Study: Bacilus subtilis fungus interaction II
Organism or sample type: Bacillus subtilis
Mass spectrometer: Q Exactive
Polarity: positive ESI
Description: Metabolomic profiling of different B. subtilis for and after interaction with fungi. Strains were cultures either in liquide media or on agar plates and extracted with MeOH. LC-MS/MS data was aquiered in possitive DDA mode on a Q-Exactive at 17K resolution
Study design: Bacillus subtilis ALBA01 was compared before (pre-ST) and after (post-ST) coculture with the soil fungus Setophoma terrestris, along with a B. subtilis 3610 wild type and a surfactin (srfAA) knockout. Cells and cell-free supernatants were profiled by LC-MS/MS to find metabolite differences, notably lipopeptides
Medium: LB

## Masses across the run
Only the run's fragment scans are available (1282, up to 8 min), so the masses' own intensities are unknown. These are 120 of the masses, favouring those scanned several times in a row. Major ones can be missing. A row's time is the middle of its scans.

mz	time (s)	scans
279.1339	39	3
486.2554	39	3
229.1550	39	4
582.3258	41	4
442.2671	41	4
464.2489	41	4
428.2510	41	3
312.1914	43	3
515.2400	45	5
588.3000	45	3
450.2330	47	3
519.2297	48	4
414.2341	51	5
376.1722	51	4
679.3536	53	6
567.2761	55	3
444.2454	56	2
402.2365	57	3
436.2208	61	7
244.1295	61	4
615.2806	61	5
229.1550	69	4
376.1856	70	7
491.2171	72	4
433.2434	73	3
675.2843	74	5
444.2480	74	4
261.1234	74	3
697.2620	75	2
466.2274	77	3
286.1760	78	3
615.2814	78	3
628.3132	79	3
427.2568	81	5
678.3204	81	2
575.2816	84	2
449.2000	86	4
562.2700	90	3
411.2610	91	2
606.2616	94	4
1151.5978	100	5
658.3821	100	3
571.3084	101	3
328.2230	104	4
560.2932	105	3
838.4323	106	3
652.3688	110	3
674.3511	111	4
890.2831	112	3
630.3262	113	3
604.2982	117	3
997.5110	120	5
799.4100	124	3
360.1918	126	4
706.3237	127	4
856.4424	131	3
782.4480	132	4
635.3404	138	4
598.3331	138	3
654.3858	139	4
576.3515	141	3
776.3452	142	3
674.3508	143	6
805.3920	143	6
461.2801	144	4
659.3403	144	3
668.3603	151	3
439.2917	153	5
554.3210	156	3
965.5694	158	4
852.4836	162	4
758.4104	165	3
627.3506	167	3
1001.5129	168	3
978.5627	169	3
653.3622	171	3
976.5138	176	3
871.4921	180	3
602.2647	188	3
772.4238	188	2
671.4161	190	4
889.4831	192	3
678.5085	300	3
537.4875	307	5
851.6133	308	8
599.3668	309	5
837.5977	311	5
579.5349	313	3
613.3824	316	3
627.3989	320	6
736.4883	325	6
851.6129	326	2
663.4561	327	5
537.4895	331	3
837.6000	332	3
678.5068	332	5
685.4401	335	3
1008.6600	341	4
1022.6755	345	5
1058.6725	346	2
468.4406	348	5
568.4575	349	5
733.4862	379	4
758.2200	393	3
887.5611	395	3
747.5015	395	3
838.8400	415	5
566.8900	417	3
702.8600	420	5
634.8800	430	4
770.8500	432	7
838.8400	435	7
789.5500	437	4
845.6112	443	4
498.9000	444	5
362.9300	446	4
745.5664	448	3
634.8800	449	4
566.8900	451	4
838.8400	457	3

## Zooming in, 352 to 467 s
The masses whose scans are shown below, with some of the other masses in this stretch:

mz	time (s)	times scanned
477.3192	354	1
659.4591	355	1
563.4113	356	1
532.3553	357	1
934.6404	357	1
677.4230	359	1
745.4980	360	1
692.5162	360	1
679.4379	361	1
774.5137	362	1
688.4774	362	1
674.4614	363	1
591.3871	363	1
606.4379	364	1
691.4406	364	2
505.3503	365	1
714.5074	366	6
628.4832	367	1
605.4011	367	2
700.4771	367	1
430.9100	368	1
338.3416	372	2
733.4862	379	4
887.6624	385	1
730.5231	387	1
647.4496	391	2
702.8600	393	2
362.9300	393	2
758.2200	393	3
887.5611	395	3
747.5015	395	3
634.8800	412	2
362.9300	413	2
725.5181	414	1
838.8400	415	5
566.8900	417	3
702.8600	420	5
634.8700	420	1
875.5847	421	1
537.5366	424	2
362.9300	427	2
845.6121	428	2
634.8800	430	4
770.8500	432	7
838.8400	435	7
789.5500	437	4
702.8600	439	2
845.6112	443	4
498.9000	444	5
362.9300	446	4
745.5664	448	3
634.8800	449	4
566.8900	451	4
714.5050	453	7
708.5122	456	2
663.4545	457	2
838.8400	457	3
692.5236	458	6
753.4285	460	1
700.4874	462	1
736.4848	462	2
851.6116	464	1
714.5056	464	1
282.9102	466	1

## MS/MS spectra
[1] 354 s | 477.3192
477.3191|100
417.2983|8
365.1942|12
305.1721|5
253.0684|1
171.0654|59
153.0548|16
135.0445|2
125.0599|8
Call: Likely formula C26H46O6 ([M+Na]+, ion C26H46NaO6+).
Possible structures for C26H46O6 [M+Na]+ (probability): CCCCC(CC)COC(=O)C1CCC(OC(C)=O)CC1C(=O)OCC(CC)CCCC (in silico): 6%; CCCCC(CC)COC(=O)C1CC(OC(C)=O)CC(C(=O)OCC(CC)CCCC)C1 (in silico): 4%; other: 90%
Peak formulas, by exact mass: 125.0599 C7H9O2+; 135.0445 C8H7O2+; 153.0548 C8H9O3+; 171.0654 C8H11O4+; 305.1721 C16H26NaO4+; 365.1942 C18H30NaO6+; 417.2983 C24H42NaO4+; 477.3191 C26H46NaO6+ (precursor)

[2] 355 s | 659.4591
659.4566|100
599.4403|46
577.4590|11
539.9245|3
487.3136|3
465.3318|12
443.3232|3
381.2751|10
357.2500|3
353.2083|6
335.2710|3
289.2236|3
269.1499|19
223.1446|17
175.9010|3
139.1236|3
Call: Mass differences fit C2H4O2 to 599.4403. Fragments with one fitting formula: 139.1236 C8H15N2+.

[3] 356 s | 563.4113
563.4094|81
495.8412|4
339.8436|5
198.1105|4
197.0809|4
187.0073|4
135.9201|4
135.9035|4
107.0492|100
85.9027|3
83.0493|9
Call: Fragments with one fitting formula: 107.0492 C7H7O+, 83.0493 C5H7O+.

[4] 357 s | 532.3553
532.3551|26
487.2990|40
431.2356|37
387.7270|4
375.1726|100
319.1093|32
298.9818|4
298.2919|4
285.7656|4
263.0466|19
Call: Formula candidates: C31H51NO4P+ 0.32. Mass differences fit C2H7N to 487.2990.

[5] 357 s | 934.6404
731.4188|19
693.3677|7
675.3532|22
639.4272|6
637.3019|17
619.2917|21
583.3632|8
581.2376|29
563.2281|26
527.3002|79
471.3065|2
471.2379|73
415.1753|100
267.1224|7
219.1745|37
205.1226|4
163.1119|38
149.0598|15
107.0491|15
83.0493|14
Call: Likely CC(C)(C)c1cc(CCC(=O)OCC(CO)(COC(=O)CCc2cc(C(C)(C)C)c(O)c(C(C)(C)C)c2)COC(=O)CCc2cc(C(C)(C)C)c(O)c(C(C)(C)C)c2)cc(C(C)(C)C)c1O (C56H84O10, [M+NH4]+).
Possible structures for C56H84O10 [M+NH4]+ (probability): CC(C)(C)c1cc(CCC(=O)OCC(CO)(COC(=O)CCc2cc(C(C)(C)C)c(O)c(C(C)(C)C)c2)COC(=O)CCc2cc(C(C)(C)C)c(O)c(C(C)(C)C)c2)cc(C(C)(C)C)c1O: 75%; other: 25%
Peak formulas, by exact mass: 83.0493 C5H7O+; 107.0491 C7H7O+ hydroxybenzyl; 149.0598 C9H9O2+; 163.1119 C11H15O+; 205.1226 C13H17O2+; 219.1745 C15H23O+ (*Cc1cc(C(C)(C)C)c(O)c(C(C)(C)C)c1); 267.1224 C14H19O5+; 415.1753 C23H27O7+; 471.2379 C27H35O7+; 527.3002 C31H43O7+; 581.2376 C32H37O10+; 583.3632 C35H51O7+; 637.3019 C36H45O10+; 639.4272 C39H59O7+

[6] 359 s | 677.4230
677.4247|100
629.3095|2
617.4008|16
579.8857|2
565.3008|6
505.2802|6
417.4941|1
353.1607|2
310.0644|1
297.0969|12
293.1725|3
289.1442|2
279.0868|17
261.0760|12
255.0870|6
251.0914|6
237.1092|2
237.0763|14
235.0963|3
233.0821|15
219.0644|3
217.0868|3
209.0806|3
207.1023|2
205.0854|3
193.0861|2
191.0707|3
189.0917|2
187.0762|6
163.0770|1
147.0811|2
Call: Formula candidates: C36H62NaO10+ 0.19. Mass differences fit C2H4O2 to 617.4008.

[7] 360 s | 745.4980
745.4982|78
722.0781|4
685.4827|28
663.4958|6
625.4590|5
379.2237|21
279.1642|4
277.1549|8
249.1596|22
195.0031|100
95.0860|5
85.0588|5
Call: Ion formula probably C38H75NaO10P+.
Peak formulas, by exact mass: 95.0860 C7H11+; 195.0031 C3H9NaO6P+; 277.1549 C11H27NaO4P+; 685.4827 C38H70O8P+; 745.4982 C38H75NaO10P+ (precursor)

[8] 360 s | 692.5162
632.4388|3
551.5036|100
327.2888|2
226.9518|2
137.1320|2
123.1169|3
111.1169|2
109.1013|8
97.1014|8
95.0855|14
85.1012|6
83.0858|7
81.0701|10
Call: Fragments with one fitting formula: 109.1013 C8H13+, 97.1014 C7H13+, 95.0855 C7H11+, 85.1012 C6H13+, 83.0858 C6H11+, 81.0701 C6H9+.

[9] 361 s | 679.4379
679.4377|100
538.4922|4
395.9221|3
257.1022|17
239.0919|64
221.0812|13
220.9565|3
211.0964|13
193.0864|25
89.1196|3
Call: Formula candidates: C36H64NaO10+ 0.09.

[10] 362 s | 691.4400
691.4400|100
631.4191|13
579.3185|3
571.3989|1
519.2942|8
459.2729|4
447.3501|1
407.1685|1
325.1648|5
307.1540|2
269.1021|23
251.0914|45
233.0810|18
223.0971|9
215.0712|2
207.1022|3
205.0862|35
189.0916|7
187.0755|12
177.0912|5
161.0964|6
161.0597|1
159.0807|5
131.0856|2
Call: Formula candidates: C39H63O10+ 0.21. Mass differences fit C2H4O2 to 631.4191.

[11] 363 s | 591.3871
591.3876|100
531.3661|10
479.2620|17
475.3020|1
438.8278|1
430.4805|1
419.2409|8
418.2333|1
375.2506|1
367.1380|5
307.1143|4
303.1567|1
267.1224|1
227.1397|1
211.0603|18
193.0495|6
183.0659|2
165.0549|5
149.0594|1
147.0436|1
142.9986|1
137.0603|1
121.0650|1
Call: Likely formula C32H56O8 ([M+Na]+, ion C32H56NaO8+). Class: Carboxylic acids and derivatives.
Peak formulas, by exact mass: 121.0650 C8H9O+; 137.0603 C8H9O2+; 147.0436 C9H7O2+; 149.0594 C9H9O2+; 165.0549 C9H9O3+; 183.0659 C9H11O4+; 193.0495 C10H9O4+; 211.0603 C10H11O5+; 267.1224 C14H19O5+; 303.1567 C16H24NaO4+; 307.1143 C14H20NaO6+; 367.1380 C16H24NaO8+; 419.2409 C22H36NaO6+; 475.3020 C26H44NaO6+; 479.2620 C24H40NaO8+; 531.3661 C30H52NaO6+; 591.3876 C32H56NaO8+ (precursor)

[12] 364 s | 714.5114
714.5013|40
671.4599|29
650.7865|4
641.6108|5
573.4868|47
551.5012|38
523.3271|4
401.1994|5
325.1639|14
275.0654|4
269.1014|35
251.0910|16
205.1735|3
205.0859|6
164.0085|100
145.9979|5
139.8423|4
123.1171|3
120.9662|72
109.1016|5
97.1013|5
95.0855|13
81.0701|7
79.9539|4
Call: Fragments with one fitting formula: 95.0855 C7H11+, 81.0701 C6H9+.

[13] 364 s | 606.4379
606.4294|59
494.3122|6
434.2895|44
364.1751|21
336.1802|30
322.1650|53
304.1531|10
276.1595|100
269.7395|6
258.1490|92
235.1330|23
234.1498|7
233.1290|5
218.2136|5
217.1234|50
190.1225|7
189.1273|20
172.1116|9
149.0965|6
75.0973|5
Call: Formula candidates: C35H60NO7+ 0.53. Assuming C35H60NO7+: assigned ions: 494.3122 C27H44NO7+, 434.2895 C25H40NO5+, 364.1751 C19H26NO6+, 336.1802 C18H26NO5+, 322.1650 C17H24NO5+, 276.1595 C16H22NO3+, 258.1490 C16H20NO2+, 235.1330 C14H19O3+, 234.1498 C14H20NO2+, 217.1234 C14H17O2+, 190.1225 C12H16NO+, 189.1273 C13H17O+, 172.1116 C12H14N+, 149.0965 C10H13O+.

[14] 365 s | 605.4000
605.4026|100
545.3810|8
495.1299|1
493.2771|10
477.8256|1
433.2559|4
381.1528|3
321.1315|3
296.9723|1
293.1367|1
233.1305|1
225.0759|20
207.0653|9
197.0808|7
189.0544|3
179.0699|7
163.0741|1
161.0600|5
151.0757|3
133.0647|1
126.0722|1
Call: Ion formula probably C33H58NaO8+.
Peak formulas, by exact mass: 133.0647 C9H9O+; 151.0757 C9H11O2+; 161.0600 C10H9O2+; 163.0741 C8H12NaO2+; 179.0699 C10H11O3+; 189.0544 C11H9O3+; 197.0808 C10H13O4+; 207.0653 C11H11O4+; 225.0759 C11H13O5+; 293.1367 C14H22NaO5+; 321.1315 C15H22NaO6+; 381.1528 C17H26NaO8+; 433.2559 C23H38NaO6+; 493.2771 C25H42NaO8+; 545.3810 C31H54NaO6+; 605.4026 C33H58NaO8+ (precursor)

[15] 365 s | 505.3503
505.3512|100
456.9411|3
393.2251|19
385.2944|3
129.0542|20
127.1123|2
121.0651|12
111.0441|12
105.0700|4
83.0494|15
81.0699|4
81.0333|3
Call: Ion formula probably C28H50NaO6+.
Peak formulas, by exact mass: 81.0333 C5H5O+; 81.0699 C6H9+; 83.0494 C5H7O+; 105.0700 C8H9+; 111.0441 C6H7O2+; 121.0651 C8H9O+; 127.1123 C8H15O+; 129.0542 C6H9O3+; 393.2251 C20H34NaO6+; 505.3512 C28H50NaO6+ (precursor)

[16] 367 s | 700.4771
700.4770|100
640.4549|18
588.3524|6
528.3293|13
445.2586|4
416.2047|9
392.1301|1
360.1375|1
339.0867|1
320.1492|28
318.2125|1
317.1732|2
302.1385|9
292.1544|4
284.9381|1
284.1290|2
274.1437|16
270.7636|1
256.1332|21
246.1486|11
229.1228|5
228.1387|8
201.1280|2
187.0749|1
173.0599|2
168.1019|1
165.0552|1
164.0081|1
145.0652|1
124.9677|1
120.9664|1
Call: Formula candidates: C34H71NO11P+ 0.23. Mass differences fit C2H4O2 to 640.4549.

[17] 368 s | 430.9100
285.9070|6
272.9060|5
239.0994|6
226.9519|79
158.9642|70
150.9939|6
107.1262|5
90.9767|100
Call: Likely salt cluster ion.

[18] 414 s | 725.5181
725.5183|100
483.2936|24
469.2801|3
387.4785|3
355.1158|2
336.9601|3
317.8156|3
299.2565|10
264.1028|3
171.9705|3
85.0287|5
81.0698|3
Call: Fragments with one fitting formula: 85.0287 C4H5O2+, 81.0698 C6H9+.

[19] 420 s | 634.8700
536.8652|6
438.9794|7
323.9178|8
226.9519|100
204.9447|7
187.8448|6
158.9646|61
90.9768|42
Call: Likely inorganic or metal-containing ion.

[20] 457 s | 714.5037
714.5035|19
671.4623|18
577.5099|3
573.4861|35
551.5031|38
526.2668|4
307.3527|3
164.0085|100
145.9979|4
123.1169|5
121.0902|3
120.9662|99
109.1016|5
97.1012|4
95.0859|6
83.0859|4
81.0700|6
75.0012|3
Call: Likely formula C37H74NO8P ([M+Na]+, ion C37H74NNaO8P+). Class: Glycerophospholipids.
Peak formulas, by exact mass: 81.0700 C6H9+; 95.0859 C7H11+; 109.1016 C8H13+; 123.1169 C9H15+; 145.9979 C2H6NNaO3P+; 164.0085 C2H8NNaO4P+; 573.4861 C35H66NaO4+; 671.4623 C35H69NaO8P+; 714.5035 C37H74NNaO8P+ (precursor)

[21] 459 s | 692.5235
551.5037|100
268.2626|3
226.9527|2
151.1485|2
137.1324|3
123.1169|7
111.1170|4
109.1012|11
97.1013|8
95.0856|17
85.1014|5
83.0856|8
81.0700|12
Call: Lipid: PE 32:0 (C37H74NO8P, [M+H]+). Sum composition; the individual chains are not resolved.
Peak formulas, by exact mass: 81.0700 C6H9+; 83.0856 C6H11+; 85.1014 C6H13+; 95.0856 C7H11+; 97.1013 C7H13+; 109.1012 C8H13+; 111.1170 C8H15+; 123.1169 C9H15+; 551.5037 C35H67O4+

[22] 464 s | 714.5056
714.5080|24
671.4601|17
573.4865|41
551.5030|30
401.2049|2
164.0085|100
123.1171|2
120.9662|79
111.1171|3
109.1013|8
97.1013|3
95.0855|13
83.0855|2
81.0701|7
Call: Likely formula C37H74NO8P ([M+Na]+, ion C37H74NNaO8P+). Class: Glycerophospholipids.
Peak formulas, by exact mass: 81.0701 C6H9+; 95.0855 C7H11+; 109.1013 C8H13+; 164.0085 C2H8NNaO4P+; 573.4865 C35H66NaO4+; 671.4601 C35H69NaO8P+; 714.5080 C37H74NNaO8P+ (precursor)

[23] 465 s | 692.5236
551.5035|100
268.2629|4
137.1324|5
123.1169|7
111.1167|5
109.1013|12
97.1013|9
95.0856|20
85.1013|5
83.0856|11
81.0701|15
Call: Lipid: PE 32:0 (C37H74NO8P, [M+H]+).
Peak formulas, by exact mass: 81.0701 C6H9+; 83.0856 C6H11+; 85.1013 C6H13+; 95.0856 C7H11+; 97.1013 C7H13+; 109.1013 C8H13+; 111.1167 C8H15+; 123.1169 C9H15+; 137.1324 C10H17+; 268.2629 C17H34NO+; 551.5035 C35H67O4+

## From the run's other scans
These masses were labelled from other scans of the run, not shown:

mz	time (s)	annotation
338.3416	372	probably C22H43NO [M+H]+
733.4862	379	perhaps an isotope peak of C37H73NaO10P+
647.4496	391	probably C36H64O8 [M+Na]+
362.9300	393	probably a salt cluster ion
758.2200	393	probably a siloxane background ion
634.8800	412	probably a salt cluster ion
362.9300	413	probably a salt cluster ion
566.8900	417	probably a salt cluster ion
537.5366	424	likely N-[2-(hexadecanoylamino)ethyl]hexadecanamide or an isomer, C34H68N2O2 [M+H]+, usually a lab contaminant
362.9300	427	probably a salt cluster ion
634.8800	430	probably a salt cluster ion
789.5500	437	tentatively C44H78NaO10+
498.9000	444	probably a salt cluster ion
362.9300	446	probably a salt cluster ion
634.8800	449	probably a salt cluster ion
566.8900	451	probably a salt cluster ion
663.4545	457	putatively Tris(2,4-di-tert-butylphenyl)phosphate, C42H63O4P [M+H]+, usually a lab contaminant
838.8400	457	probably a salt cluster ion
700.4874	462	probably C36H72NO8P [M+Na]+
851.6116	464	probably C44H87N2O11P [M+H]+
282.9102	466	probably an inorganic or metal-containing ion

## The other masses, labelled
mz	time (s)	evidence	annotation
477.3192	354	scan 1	probably C26H46O6 [M+Na]+
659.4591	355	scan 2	unlabelled
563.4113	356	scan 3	unlabelled
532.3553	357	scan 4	unlabelled
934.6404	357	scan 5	likely CC(C)(C)c1cc(CCC(=O)OCC(CO)(COC(=O)CCc2cc(C(C)(C)C)c(O)c(C(C)(C)C)c2)COC(=O)CCc2cc(C(C)(C)C)c(O)c(C(C)(C)C)c2)cc(C(C)(C)C)c1O, C56H84O10 [M+NH4]+, usually a lab contaminant
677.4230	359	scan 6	unlabelled
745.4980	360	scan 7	tentatively C38H75NaO10P+
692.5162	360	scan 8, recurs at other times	unlabelled (perhaps background, or a peak's tail)
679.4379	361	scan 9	unlabelled
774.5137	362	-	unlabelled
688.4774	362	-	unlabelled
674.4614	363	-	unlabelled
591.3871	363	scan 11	probably C32H56O8 [M+Na]+
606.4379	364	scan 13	unlabelled
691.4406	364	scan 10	unlabelled
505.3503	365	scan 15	tentatively C28H50NaO6+
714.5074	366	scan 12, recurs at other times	unlabelled (perhaps background, or a peak's tail)
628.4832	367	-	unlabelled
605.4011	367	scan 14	tentatively C33H58NaO8+
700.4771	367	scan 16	unlabelled
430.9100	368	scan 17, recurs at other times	probably a salt cluster ion (perhaps background, or a peak's tail)
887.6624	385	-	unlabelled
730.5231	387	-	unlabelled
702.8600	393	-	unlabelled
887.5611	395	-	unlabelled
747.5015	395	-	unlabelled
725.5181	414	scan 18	unlabelled
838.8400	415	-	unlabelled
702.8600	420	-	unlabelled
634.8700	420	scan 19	probably an inorganic or metal-containing ion
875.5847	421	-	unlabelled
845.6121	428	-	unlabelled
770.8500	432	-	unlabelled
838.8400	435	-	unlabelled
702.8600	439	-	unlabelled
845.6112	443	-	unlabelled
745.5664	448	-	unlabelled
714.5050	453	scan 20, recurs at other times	probably C37H74NO8P [M+Na]+ (perhaps background, or a peak's tail)
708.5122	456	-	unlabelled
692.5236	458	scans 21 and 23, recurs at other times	PE 32:0, C37H74NO8P [M+H]+ (perhaps background, or a peak's tail)
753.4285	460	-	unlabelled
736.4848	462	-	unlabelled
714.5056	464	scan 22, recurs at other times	probably C37H74NO8P [M+Na]+ (perhaps background, or a peak's tail)